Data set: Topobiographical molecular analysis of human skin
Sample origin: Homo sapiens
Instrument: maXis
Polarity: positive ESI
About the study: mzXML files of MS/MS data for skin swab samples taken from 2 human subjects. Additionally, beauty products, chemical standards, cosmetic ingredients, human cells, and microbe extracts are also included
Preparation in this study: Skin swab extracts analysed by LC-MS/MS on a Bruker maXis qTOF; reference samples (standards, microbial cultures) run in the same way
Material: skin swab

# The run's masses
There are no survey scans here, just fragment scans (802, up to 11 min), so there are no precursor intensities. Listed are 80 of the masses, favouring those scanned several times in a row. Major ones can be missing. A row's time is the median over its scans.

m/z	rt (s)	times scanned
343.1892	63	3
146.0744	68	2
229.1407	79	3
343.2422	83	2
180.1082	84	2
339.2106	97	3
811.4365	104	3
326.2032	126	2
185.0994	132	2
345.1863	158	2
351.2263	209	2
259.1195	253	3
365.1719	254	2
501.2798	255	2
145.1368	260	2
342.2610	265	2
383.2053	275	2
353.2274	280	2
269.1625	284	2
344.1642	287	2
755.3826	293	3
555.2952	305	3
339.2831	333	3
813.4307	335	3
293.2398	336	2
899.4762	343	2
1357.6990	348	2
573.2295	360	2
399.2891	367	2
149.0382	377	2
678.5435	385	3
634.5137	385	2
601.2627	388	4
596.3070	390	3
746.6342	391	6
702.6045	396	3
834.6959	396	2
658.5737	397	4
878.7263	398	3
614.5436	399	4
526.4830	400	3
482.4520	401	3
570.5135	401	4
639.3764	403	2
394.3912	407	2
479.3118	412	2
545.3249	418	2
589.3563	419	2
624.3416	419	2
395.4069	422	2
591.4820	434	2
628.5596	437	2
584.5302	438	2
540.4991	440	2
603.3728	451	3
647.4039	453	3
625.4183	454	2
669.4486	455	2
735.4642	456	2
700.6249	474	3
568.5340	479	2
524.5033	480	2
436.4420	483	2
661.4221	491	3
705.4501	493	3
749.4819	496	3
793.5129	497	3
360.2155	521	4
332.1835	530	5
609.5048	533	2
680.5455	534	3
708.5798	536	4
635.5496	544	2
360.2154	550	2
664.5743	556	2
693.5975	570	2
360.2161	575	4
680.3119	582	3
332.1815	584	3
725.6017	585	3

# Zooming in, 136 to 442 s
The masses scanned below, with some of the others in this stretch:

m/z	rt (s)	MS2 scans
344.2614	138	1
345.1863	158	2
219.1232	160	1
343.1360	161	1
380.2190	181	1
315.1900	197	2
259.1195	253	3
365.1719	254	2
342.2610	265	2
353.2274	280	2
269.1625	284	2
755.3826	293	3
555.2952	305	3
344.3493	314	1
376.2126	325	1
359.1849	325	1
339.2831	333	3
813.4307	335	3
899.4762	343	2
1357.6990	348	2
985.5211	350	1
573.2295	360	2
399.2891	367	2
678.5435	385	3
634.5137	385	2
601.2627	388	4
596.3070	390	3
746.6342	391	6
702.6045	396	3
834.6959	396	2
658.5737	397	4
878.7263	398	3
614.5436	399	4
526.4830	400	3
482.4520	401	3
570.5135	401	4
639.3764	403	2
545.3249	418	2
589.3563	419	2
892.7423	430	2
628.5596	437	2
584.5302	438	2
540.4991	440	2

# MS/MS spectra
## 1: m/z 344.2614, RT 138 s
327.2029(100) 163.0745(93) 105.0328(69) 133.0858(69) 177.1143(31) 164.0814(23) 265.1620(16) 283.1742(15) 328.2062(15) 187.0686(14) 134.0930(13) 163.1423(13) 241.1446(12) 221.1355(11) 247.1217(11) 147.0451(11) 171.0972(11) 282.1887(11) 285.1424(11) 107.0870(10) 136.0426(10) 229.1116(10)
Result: Ion formula probably C22H34NO2+. A better scan would help confirm this. Some main peaks are unassigned, so the spectrum may be mixed.

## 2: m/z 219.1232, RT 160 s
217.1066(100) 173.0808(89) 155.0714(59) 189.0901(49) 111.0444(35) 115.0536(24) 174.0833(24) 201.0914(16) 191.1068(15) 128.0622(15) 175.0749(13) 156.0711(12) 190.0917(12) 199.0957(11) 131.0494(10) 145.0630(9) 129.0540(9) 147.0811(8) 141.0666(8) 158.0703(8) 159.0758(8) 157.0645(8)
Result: Ion formula probably C10H19O5+. A better scan would help confirm this.

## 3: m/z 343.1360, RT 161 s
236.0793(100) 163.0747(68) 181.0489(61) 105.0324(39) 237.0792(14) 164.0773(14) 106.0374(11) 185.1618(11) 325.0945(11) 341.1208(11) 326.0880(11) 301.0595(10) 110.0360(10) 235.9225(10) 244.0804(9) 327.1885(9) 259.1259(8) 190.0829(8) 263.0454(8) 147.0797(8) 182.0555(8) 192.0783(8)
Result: Ion formula probably C17H19N4O4+. A better scan would help confirm this. Confidence 0.62.
Assigned peaks: m/z 105.0324 C7H5O+ | m/z 147.0797 C10H11O+ (C7H8N4O3 lost) | m/z 163.0747 C10H11O2+ (C7H8N4O2 lost) | m/z 182.0555 C7H8N3O3+ (C10H11NO lost) | m/z 192.0783 C14H10N+ (C3H9N3O4 lost) | m/z 236.0793 C14H10N3O+ (C3H9NO3 lost)

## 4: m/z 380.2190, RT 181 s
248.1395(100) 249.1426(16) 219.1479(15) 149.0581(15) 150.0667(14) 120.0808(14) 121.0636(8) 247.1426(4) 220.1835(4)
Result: Ion formula probably C19H30N3O5+. Confidence 0.70.
Assigned peaks: m/z 120.0808 C8H10N+ | m/z 121.0636 C8H9O+ | m/z 149.0581 C9H9O2+ | m/z 219.1479 C13H19N2O+ (C6H11NO4 lost) | m/z 247.1426 C14H19N2O2+ (C5H11NO3 lost)

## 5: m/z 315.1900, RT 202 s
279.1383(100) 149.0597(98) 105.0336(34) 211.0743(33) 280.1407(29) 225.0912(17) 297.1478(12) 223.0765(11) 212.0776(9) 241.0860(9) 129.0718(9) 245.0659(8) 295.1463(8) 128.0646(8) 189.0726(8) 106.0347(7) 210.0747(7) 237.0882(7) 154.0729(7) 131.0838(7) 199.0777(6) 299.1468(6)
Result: Probably not a sample metabolite as such: calcium adduct ion, CaC12H32N2O3Na+. Confidence 0.53.

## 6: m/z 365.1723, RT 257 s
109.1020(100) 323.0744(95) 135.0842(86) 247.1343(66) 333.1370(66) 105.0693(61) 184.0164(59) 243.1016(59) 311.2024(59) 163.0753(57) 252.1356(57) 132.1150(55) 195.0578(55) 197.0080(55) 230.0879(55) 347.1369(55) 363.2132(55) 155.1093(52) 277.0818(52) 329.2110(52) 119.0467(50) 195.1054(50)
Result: Ion formula probably C18H30KO5+. This ion alone may not settle the call.

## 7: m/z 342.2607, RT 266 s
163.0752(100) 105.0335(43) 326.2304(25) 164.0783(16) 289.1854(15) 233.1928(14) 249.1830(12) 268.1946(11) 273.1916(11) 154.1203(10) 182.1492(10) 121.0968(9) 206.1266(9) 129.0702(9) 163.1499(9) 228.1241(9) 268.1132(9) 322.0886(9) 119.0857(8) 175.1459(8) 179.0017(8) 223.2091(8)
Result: Ion formula probably C19H36NO4+. A better scan would help confirm this. Confidence 0.78.
Assigned peaks: m/z 105.0335 C7H5O+ | m/z 119.0857 C9H11+ | m/z 129.0702 C10H9+ | m/z 154.1203 C9H16NO+ (C10H20O3 lost) | m/z 163.0752 C10H11O2+ | m/z 175.1459 C13H19+ | m/z 228.1241 C11H18NO4+ (C8H18 lost) | m/z 249.1830 C16H25O2+ | m/z 326.2304 C18H32NO4+ (CH4 lost)

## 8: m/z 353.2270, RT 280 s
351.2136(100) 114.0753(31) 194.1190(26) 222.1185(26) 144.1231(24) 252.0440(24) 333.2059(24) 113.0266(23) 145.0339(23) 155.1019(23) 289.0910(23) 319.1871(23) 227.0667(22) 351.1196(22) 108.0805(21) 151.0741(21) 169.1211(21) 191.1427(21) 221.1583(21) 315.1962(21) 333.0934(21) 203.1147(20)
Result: Ion formula probably C18H34NaO5+. This ion alone may not settle the call.

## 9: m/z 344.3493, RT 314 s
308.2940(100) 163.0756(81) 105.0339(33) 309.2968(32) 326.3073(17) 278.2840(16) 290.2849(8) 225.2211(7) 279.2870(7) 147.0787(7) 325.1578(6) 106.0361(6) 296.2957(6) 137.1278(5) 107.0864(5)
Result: Ion formula probably C21H46NO2+. A better scan would help confirm this. Some main peaks are unassigned, so the spectrum may be mixed.

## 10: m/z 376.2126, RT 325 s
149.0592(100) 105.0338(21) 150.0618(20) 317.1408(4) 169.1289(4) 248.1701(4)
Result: Ion formula probably C21H30NO5+. Confidence 0.73.
Assigned peaks: m/z 105.0338 C7H5O+ | m/z 149.0592 C9H9O2+

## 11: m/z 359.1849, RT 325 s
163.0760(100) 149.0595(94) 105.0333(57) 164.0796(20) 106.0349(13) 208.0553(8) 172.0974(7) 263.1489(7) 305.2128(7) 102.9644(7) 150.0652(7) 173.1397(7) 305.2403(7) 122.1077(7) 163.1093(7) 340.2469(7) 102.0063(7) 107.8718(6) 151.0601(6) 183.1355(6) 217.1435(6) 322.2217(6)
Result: Ion formula probably C21H27O5+. A better scan would help confirm this. Confidence 0.77.
Assigned peaks: m/z 105.0333 C7H5O+ | m/z 149.0595 C9H9O2+ | m/z 151.0601 C5H11O5+ | m/z 163.0760 C10H11O2+ (C11H16O3 lost) | m/z 163.1093 C11H15O+ (C10H12O4 lost) | m/z 183.1355 C11H19O2+ (C10H8O3 lost) | m/z 217.1435 C11H21O4+ (C10H6O lost)

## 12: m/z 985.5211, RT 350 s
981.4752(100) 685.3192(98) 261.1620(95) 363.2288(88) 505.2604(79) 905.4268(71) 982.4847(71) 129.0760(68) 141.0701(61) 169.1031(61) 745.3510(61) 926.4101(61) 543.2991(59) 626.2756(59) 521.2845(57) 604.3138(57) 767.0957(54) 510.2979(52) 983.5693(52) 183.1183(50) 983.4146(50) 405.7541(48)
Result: Ion formula probably C51H78NaO17+. This ion alone may not settle the call. Confidence 0.72.
Assigned peaks: m/z 141.0701 C11H9+

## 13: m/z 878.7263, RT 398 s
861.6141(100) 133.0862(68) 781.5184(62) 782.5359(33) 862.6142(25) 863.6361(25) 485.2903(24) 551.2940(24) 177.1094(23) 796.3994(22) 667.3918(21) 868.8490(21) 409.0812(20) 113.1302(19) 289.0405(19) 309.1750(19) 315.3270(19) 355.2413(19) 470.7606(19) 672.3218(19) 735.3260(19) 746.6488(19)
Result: Ion formula probably C56H96NO6+. A better scan would help confirm this.

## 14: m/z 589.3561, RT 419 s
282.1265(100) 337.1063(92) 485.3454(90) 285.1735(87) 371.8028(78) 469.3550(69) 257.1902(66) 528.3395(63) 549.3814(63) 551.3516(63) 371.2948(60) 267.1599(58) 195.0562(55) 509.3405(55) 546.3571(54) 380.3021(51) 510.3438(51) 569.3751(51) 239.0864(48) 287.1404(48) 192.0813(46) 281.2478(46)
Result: Ion formula probably C27H57O11S+. This ion alone may not settle the call.

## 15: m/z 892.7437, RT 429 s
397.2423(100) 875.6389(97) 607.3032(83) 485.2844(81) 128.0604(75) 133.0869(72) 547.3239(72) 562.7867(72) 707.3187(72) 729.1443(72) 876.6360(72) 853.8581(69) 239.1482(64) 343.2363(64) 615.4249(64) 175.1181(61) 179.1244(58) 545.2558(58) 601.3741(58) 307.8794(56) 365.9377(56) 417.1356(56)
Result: Ion formula probably C57H98NO6+.

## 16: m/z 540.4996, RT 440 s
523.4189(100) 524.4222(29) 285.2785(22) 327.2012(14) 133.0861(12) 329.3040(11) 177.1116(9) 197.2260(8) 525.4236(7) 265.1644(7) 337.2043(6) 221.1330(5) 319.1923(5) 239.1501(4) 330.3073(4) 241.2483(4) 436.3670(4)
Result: Ion formula probably C33H66NO4+. Some main peaks are unassigned, so the spectrum may be mixed.

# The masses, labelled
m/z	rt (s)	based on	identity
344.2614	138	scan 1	tentatively C22H34NO2+ (the spectrum may be mixed)
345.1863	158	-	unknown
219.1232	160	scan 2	tentatively C10H19O5+
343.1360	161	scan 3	tentatively C17H19N4O4+
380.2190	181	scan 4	tentatively C19H30N3O5+
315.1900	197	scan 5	probably a calcium adduct ion
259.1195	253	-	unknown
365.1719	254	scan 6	tentatively C18H30KO5+
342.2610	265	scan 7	tentatively C19H36NO4+
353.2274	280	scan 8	tentatively C18H34NaO5+
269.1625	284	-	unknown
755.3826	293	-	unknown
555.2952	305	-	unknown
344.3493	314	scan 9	tentatively C21H46NO2+ (the spectrum may be mixed)
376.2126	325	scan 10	tentatively C21H30NO5+
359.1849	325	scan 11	tentatively C21H27O5+
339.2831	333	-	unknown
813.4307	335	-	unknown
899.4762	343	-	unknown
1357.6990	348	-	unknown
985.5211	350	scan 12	tentatively C51H78NaO17+
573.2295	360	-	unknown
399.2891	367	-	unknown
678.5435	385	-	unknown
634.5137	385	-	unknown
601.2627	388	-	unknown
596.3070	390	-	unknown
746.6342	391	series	likely an ethoxylated polymer, in a series with steps of C2H4O
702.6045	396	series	likely an ethoxylated polymer, in a series with steps of C2H4O
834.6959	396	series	likely an ethoxylated polymer, in a series with steps of C2H4O
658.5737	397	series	likely an ethoxylated polymer, in a series with steps of C2H4O
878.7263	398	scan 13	tentatively C56H96NO6+, in a PEG-type series, so probably a contaminant
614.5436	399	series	likely an ethoxylated polymer, in a series with steps of C2H4O
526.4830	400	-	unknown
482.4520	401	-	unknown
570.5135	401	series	likely an ethoxylated polymer, in a series with steps of C2H4O
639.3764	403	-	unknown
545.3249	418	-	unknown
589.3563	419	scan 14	tentatively C27H57O11S+
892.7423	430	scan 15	tentatively C57H98NO6+
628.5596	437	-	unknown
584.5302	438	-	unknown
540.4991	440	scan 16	tentatively C33H66NO4+ (the spectrum may be mixed)